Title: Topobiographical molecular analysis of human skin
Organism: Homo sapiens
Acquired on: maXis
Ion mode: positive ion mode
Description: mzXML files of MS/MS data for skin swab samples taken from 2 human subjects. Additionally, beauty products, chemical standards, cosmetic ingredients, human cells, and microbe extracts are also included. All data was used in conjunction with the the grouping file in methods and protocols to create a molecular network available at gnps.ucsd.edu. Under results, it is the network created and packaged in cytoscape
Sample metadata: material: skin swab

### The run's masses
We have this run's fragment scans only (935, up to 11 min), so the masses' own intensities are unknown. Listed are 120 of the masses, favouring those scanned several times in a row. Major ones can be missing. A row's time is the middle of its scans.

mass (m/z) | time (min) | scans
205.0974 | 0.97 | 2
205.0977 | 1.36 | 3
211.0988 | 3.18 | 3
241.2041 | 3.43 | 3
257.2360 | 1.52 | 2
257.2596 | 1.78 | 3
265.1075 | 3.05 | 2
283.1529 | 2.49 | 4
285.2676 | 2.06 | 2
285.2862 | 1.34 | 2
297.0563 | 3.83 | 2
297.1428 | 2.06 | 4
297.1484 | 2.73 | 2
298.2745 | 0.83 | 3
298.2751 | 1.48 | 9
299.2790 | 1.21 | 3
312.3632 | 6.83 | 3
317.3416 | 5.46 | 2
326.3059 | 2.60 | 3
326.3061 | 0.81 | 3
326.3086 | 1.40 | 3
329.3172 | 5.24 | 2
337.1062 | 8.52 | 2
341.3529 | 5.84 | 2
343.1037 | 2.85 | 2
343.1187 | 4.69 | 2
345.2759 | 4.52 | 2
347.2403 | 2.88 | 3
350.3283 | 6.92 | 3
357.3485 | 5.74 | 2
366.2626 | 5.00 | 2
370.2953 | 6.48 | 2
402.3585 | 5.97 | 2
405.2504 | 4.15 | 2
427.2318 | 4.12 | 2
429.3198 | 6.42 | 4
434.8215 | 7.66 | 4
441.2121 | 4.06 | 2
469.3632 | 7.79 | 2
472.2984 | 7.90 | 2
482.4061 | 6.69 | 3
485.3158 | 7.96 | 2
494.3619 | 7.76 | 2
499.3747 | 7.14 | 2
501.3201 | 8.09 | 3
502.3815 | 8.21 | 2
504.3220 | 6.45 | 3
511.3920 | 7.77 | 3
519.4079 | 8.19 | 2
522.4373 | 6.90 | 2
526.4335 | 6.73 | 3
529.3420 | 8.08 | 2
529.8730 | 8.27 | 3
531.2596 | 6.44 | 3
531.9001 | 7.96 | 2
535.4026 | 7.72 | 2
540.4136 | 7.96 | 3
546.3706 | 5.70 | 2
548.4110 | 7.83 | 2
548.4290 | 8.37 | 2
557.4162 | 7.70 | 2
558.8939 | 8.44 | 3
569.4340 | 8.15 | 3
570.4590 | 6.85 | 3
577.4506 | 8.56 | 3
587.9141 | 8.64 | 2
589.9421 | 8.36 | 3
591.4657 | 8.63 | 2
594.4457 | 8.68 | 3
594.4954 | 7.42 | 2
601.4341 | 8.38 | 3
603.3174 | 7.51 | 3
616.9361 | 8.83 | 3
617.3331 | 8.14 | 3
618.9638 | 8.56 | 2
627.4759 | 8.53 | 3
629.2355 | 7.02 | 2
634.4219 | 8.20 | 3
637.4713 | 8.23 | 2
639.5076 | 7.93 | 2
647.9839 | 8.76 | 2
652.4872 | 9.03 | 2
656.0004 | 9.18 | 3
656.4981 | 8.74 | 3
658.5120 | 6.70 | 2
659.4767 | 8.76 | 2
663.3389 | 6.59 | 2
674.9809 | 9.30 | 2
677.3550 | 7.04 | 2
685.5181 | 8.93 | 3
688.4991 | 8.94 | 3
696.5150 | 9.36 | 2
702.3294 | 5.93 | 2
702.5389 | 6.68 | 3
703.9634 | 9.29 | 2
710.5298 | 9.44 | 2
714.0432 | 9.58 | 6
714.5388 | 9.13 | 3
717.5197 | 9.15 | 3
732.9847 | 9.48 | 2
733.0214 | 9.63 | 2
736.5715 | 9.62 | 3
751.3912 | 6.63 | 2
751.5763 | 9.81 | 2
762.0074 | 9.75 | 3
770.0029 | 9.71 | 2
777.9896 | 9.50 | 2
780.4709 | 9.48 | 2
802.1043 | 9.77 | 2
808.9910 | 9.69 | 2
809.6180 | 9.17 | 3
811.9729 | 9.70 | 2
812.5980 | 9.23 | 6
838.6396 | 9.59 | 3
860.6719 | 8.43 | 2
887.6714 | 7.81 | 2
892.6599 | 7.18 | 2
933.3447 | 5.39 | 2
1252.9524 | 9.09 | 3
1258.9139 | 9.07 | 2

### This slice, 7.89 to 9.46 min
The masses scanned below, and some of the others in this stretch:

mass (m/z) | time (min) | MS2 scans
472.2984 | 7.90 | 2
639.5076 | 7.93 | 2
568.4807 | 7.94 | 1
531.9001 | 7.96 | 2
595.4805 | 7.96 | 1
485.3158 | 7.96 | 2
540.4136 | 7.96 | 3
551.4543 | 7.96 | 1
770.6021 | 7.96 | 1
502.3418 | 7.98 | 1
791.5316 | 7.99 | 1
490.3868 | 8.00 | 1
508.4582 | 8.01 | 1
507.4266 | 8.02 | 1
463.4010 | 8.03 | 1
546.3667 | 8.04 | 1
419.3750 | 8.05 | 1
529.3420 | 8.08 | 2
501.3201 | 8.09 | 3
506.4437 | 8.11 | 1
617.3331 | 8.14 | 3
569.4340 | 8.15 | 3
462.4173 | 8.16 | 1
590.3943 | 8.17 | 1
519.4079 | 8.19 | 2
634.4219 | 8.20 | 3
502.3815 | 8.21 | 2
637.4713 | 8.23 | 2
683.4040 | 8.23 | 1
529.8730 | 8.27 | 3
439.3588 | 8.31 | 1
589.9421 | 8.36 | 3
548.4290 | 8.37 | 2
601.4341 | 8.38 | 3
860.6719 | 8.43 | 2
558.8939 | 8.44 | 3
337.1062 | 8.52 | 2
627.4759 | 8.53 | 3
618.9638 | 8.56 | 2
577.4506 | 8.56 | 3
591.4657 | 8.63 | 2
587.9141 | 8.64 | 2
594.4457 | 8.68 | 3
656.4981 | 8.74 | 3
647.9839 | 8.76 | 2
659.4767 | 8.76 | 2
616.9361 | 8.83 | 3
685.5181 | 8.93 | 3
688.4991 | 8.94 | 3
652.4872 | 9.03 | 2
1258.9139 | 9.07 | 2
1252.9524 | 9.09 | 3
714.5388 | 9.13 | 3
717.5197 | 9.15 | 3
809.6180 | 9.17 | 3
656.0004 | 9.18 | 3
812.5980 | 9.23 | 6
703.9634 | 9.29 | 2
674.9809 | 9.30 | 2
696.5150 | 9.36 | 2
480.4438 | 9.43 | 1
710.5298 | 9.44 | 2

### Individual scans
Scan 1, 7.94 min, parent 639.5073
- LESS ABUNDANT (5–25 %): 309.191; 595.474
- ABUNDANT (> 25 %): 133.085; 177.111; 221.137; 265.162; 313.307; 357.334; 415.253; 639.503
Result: Ion formula probably C34H71O10+. A better scan would help confirm this.
Peak formulas, by exact mass: 639.503 C34H71O10+ (precursor); 595.474 C32H67O9+ loss of C2H4O; 415.253 C18H39O10+; 357.334 C22H45O3+; 313.307 C20H41O2+; 309.191 C14H29O7+; 265.162 C12H25O6+
Candidates for C34H70O10 [M+H]+, with the chance of each: CCCCCCCCCCCCCCCCOCCOCCOCCOCCOCCOCCOCCOCCOCCO (0.17); CC(C)(C)OCCCCCCCCCCCCCCOCCOCCOCCOCCOCCOCCOCCOCCO (0.03); not listed (0.80)

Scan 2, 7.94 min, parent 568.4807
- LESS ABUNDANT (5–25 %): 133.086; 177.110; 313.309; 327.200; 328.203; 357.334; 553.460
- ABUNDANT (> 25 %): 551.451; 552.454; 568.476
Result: [M+NH4]+ of C30H62O8; a weak lead is CCCCCCCCCCCCCCCCOCCOCCOCCOCCOCCOCCOCCO or something close to it. Likely class: Organooxygen compounds.
Peak formulas, by exact mass: 568.476 C30H66NO8+ (precursor); 551.451 C30H63O8+ loss of NH3; 327.200 C14H31O8+

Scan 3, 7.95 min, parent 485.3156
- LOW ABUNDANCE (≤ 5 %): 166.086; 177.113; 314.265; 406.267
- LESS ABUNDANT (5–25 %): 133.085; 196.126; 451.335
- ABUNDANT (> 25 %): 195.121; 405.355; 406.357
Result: C23H49O8S+; most likely C23H48O8S as [M+H]+. No structure assigned. Likely class: Organic sulfuric acids and derivatives.
Peak formulas, by exact mass: 405.355 C23H49O5+ loss of SO3; 177.113 C8H17O4+; 133.085 C6H13O3+
Candidates for C23H48O8S [M+H]+, with the chance of each: CCCCCCCCCCCCCCCOCCOCCOCCOCCOS(=O)(=O)O (0.52); not listed (0.48)

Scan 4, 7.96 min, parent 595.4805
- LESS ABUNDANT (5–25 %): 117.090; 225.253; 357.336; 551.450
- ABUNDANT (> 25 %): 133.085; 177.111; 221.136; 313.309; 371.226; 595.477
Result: C32H67O9+; most likely C32H66O9 as [M+H]+. No structure assigned. A better scan would help confirm this.
Peak formulas, by exact mass: 595.477 C32H67O9+ (precursor); 551.450 C30H63O8+ loss of C2H4O; 371.226 C16H35O9+; 357.336 C22H45O3+; 313.309 C20H41O2+; 117.090 C6H13O2+
Candidates for C32H66O9 [M+H]+, with the chance of each: CCCCCCCCCCCCCCCCOCCOCCOCCOCCOCCOCCOCCOCCO (0.27); not listed (0.73)

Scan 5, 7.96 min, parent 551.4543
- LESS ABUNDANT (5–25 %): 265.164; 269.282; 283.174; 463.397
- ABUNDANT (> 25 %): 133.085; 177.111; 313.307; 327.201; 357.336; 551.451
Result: Elutes with scan 2, and together they fit one molecule, C30H62O8, as [M+NH4]+ there and [M+H]+ here. That would make the ion C30H63O8+.
Peak formulas, by exact mass: 551.451 C30H63O8+ (precursor); 463.397 C26H55O6+ loss of C4H8O2; 357.336 C22H45O3+ loss of C8H18O5; 327.201 C14H31O8+; 313.307 C20H41O2+; 283.174 C12H27O7+; 269.282 C18H37O+; 265.164 C12H25O6+
Candidates for C30H62O8 [M+H]+, with the chance of each: CCCCCCCCCCCCCCCCOCCOCCOCCOCCOCCOCCOCCO (0.23); CCCCCCCCC(CCCCCC)COCCOCCOCCOCCOCCOCCOCCO (0.05); CC(C)(C)OCCCCCCCCCCCCCCOCCOCCOCCOCCOCCOCCO (0.03); not listed (0.69)

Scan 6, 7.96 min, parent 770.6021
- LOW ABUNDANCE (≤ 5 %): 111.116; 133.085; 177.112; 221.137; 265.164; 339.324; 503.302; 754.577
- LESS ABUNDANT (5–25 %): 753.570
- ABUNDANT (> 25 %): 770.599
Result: Ion formula probably C40H84NO12+.
Peak formulas, by exact mass: 770.599 C40H84NO12+ (precursor); 753.570 C40H81O12+ loss of NH3; 503.302 C22H47O12+; 339.324 C22H43O2+; 265.164 C12H25O6+; 221.137 C10H21O5+; 177.112 C8H17O4+; 133.085 C6H13O3+; 111.116 C8H15+
Candidates for C40H80O12 [M+NH4]+, with the chance of each: CCCCCCCCC=CCCCCCCCCOCCOCCOCCOCCOCCOCCOCCOCCOCCOCCOCCO (in silico) (0.15); not listed (0.85)

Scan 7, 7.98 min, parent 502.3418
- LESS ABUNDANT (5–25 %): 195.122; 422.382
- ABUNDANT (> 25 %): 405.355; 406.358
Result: Appears at about the same time as scan 3, and the two masses fit one molecule, C23H48O8S, as [M+H]+ there and [M+NH4]+ here. [M+NH4]+ of C23H48O8S; a weak lead is CCCCCCCCCCCCCCCOCCOCCOCCOCCOS(=O)(=O)O or something close to it.
Peak formulas, by exact mass: 405.355 C23H49O5+ loss of H3NO3S; 195.122 C8H19O5+

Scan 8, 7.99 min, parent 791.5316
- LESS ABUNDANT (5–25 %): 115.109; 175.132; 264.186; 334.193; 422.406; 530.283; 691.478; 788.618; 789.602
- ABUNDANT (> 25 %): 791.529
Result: Ion formula probably C40H80KO12+. Another ion of the same compound would help confirm this.
Peak formulas, by exact mass: 791.529 C40H80KO12+ (precursor); 691.478 C35H72KO10+ loss of C5H8O2; 175.132 C9H19O3+; 115.109 C7H15O+

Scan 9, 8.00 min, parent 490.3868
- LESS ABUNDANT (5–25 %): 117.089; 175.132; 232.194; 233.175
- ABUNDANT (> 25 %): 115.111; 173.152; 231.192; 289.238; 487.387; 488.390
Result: Ion formula probably C30H52NO4+. A better scan would help confirm this.
Peak formulas, by exact mass: 233.175 C12H25O4+; 231.192 C13H27O3+; 175.132 C9H19O3+; 173.152 C10H21O2+; 117.089 C6H13O2+; 115.111 C7H15O+

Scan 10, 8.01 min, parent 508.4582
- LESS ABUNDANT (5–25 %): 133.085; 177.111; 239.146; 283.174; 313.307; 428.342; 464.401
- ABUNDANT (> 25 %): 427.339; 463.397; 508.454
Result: Ion formula probably C28H62NO6+.
Peak formulas, by exact mass: 508.454 C28H62NO6+ (precursor); 463.397 C26H55O6+ loss of C2H7N; 239.146 C10H23O6+
Candidates for C28H58O6 [M+NH4]+, with the chance of each: 2-[2-[2-[2-(2-octadecoxyethoxy)ethoxy]ethoxy]ethoxy]ethanol, CCCCCCCCCCCCCCCCCCOCCOCCOCCOCCOCCO (0.41); CCCCCCCCCCCCCCCCOCCOCCOCCOCCOCCOCC (0.09); not listed (0.50)

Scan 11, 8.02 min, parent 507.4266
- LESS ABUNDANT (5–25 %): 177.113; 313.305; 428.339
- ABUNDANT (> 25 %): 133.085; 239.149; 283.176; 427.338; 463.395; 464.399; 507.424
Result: Ion formula probably C28H59O7+.
Peak formulas, by exact mass: 507.424 C28H59O7+ (precursor); 463.395 C26H55O6+ loss of C2H4O; 427.338 C25H47O5+; 313.305 C20H41O2+ loss of C8H18O5; 283.176 C12H27O7+; 239.149 C10H23O6+
Candidates for C28H58O7 [M+H]+, with the chance of each: CCCCCCCCCCCCCCCCOCCOCCOCCOCCOCCOCCO (0.37); not listed (0.63)

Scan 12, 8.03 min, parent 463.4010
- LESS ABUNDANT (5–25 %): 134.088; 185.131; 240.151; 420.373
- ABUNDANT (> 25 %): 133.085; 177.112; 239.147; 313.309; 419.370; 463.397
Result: Ion formula probably C26H55O6+. A better scan would help confirm this.
Peak formulas, by exact mass: 463.397 C26H55O6+ (precursor); 419.370 C24H51O5+ loss of C2H4O; 313.309 C20H41O2+ loss of C6H14O4; 239.147 C10H23O6+; 185.131 C14H17+
Candidates for C26H54O6 [M+H]+, with the chance of each: 2-[2-[2-[2-(2-hexadecoxyethoxy)ethoxy]ethoxy]ethoxy]ethanol, CCCCCCCCCCCCCCCCOCCOCCOCCOCCOCCO (0.24); CCCCCCCCC(CCCCCC)COCCOCCOCCOCCOCCO (0.03); CCCCCCCCCCOCCOCCOCCOCCOCCOCCCCCC (0.03); CCCCCCCCCCCCCC(CC)OCCOCCOCCOCCOCCO (0.03); CCCCCCCCOCCOCCOCCOCCOCCOCCCCCCCC (0.03); not listed (0.64)

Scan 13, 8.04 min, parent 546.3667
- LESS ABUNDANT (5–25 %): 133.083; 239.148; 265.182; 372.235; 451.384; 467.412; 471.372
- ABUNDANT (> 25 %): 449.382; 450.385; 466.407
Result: [M+NH4]+ of C25H52O9S; a weak lead is CCCCCCCCCCCCCCCOCCOCCOCCOCCOCCOS(=O)(=O)O or something close to it.

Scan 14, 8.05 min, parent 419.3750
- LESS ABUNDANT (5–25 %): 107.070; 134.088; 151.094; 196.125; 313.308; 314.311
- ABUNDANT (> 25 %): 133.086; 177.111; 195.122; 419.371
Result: [M+H]+ of C24H50O5; a weak lead is 2-[2-[2-(2-hexadecoxyethoxy)ethoxy]ethoxy]ethanol, CCCCCCCCCCCCCCCCOCCOCCOCCOCCO or something close to it. Likely class: Organooxygen compounds.
Peak formulas, by exact mass: 419.371 C24H51O5+ (precursor); 313.308 C20H41O2+ loss of C4H10O3; 195.122 C8H19O5+; 151.094 C6H15O4+; 107.070 C4H11O3+

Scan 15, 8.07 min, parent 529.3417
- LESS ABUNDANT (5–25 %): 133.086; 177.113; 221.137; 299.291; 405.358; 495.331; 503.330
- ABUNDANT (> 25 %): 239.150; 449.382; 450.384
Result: Appears at about the same time as scan 13, and together they fit one molecule, C25H52O9S, as [M+NH4]+ there and [M+H]+ here. The ion is then C25H53O9S+.
Peak formulas, by exact mass: 449.382 C25H53O6+ loss of SO3; 405.358 C23H49O5+ loss of C2H4O4S; 299.291 C19H39O2+; 239.150 C10H23O6+; 177.113 C8H17O4+; 133.086 C6H13O3+
Candidates for C25H52O9S [M+H]+, with the chance of each: CCCCCCCCCCCCCCCOCCOCCOCCOCCOCCOS(=O)(=O)O (0.38); not listed (0.62)

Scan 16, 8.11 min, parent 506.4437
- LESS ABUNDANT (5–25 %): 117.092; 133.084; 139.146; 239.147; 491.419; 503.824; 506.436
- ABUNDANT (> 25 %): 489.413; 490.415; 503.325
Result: [M+NH4]+ of C28H56O6; a weak lead is CCCCCCCCC=CCCCCCCCCOCCOCCOCCOCCOCCO or something close to it.
Peak formulas, by exact mass: 506.436 C28H60NO6+ (precursor); 489.413 C28H57O6+ loss of NH3; 239.147 C10H23O6+; 139.146 C10H19+

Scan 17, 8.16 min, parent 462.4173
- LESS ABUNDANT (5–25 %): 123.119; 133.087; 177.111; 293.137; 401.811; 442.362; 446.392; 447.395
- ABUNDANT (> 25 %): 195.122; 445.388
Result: [M+NH4]+ of C26H52O5; a weak lead is 2-[2-[2-(2-octadec-9-enoxyethoxy)ethoxy]ethoxy]ethanol, CCCCCCCCC=CCCCCCCCCOCCOCCOCCOCCO or something close to it. Likely class: Organooxygen compounds.
Peak formulas, by exact mass: 445.388 C26H53O5+ loss of NH3; 195.122 C8H19O5+

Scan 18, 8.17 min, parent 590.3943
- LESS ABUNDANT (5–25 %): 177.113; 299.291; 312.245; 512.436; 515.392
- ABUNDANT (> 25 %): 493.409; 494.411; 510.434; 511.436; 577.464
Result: Ion formula probably C27H60NO10S+. A better scan would help confirm this.

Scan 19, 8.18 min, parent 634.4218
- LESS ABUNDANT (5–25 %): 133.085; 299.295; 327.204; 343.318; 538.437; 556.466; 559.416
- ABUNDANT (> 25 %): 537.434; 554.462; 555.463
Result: C29H64NO11S+; most likely C29H60O11S as [M+NH4]+. No structure assigned.

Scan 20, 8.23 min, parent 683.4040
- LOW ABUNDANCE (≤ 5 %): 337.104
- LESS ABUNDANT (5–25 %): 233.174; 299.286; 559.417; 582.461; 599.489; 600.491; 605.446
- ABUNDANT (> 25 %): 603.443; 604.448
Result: C31H64NaO12S+; most likely C31H64O12S as [M+Na]+. No structure assigned.
Peak formulas, by exact mass: 603.443 C31H64NaO9+ loss of SO3; 559.417 C29H60NaO8+ loss of C2H4O4S; 233.174 C12H25O4+
Candidates for C31H64O12S [M+Na]+, with the chance of each: CCCCCCCCCCCCCCCOCCOCCOCCOCCOCCOCCOCCOCCOS(=O)(=O)O (in silico) (0.19); not listed (0.81)

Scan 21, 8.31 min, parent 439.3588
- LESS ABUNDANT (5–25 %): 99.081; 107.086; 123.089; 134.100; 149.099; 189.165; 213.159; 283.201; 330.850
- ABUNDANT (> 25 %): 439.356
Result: Ion formula probably C30H47O2+. A better scan would help confirm this.

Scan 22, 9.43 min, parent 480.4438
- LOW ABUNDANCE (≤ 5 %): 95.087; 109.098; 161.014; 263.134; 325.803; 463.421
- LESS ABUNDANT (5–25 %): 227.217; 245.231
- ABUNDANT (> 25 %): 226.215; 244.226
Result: Ion formula C30H58NO3+; adduct and structure open.
Peak formulas, by exact mass: 244.226 C14H30NO2+; 226.215 C14H28NO+; 95.087 C7H11+

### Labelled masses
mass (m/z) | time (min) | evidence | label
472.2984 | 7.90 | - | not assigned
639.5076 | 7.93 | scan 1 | tentatively C34H71O10+, in a PEG-type series, so probably a contaminant
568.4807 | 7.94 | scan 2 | tentatively CCCCCCCCCCCCCCCCOCCOCCOCCOCCOCCOCCOCCO or an isomer, C30H62O8 [M+NH4]+, usually a lab contaminant
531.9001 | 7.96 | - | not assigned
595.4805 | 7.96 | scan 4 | probably C32H66O9 [M+H]+, in a PEG-type series, so probably a contaminant
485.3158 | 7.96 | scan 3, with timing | probably [M+H]+ of the molecule that gives 502.3418 (tentatively CCCCCCCCCCCCCCCOCCOCCOCCOCCOS(=O)(=O)O or an isomer), usually a lab contaminant
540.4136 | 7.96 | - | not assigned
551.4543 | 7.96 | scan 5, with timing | probably [M+H]+ of the molecule that gives 568.4807 (tentatively CCCCCCCCCCCCCCCCOCCOCCOCCOCCOCCOCCOCCO or an isomer), usually a lab contaminant
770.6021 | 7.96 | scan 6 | tentatively C40H84NO12+
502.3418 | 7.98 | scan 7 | tentatively CCCCCCCCCCCCCCCOCCOCCOCCOCCOS(=O)(=O)O or an isomer, C23H48O8S [M+NH4]+, usually a lab contaminant
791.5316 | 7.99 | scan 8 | tentatively C40H80KO12+
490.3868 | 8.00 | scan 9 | tentatively C30H52NO4+
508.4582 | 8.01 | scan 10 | tentatively C28H62NO6+
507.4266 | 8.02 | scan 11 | tentatively C28H59O7+, in a PEG-type series, so probably a contaminant
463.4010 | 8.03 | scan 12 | tentatively C26H55O6+, in a PEG-type series, so probably a contaminant
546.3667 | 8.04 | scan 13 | tentatively CCCCCCCCCCCCCCCOCCOCCOCCOCCOCCOS(=O)(=O)O or an isomer, C25H52O9S [M+NH4]+, usually a lab contaminant
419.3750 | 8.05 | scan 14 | tentatively 2-[2-[2-(2-hexadecoxyethoxy)ethoxy]ethoxy]ethanol or an isomer, C24H50O5 [M+H]+, usually a lab contaminant
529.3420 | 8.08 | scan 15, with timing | probably [M+H]+ of the molecule that gives 546.3667 (tentatively CCCCCCCCCCCCCCCOCCOCCOCCOCCOCCOS(=O)(=O)O or an isomer), usually a lab contaminant
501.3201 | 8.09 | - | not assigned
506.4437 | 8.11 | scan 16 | tentatively CCCCCCCCC=CCCCCCCCCOCCOCCOCCOCCOCCO or an isomer, C28H56O6 [M+NH4]+, usually a lab contaminant
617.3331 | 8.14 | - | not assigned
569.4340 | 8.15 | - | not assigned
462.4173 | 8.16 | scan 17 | tentatively 2-[2-[2-(2-octadec-9-enoxyethoxy)ethoxy]ethoxy]ethanol or an isomer, C26H52O5 [M+NH4]+, usually a lab contaminant
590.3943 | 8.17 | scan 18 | tentatively C27H60NO10S+
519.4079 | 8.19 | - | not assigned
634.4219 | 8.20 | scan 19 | probably C29H60O11S [M+NH4]+
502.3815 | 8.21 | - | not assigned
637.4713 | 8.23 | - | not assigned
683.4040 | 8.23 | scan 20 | probably C31H64O12S [M+Na]+
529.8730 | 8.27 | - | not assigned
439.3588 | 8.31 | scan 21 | tentatively C30H47O2+
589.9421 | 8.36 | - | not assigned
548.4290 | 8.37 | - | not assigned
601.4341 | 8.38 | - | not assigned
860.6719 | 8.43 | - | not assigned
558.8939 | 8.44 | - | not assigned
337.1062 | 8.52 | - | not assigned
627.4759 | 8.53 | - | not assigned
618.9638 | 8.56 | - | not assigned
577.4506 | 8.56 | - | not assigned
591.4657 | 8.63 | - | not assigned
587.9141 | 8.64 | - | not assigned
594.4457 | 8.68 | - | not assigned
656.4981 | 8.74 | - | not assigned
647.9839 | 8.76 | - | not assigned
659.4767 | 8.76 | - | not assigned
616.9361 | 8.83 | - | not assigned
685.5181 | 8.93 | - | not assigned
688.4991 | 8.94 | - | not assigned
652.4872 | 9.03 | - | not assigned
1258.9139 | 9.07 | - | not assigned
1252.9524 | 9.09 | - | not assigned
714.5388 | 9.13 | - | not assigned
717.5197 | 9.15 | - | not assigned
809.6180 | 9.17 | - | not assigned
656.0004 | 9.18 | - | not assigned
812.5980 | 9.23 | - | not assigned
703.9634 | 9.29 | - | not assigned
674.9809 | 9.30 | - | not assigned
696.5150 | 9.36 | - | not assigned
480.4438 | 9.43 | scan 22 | C30H58NO3+
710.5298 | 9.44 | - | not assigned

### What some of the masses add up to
- At 7.94 min, 2 masses probably come from one molecule, tentatively CCCCCCCCCCCCCCCCOCCOCCOCCOCCOCCOCCOCCO or an isomer (C30H62O8), usually a lab contaminant: 568.4807 [M+NH4]+ and 551.4543 [M+H]+.
- At 7.98 min, 2 masses probably come from one molecule, tentatively CCCCCCCCCCCCCCCOCCOCCOCCOCCOS(=O)(=O)O or an isomer (C23H48O8S), usually a lab contaminant: 502.3418 [M+NH4]+ and 485.3158 [M+H]+.
- At 8.04 min, 2 masses probably come from one molecule, tentatively CCCCCCCCCCCCCCCOCCOCCOCCOCCOCCOS(=O)(=O)O or an isomer (C25H52O9S), usually a lab contaminant: 546.3667 [M+NH4]+ and 529.3420 [M+H]+.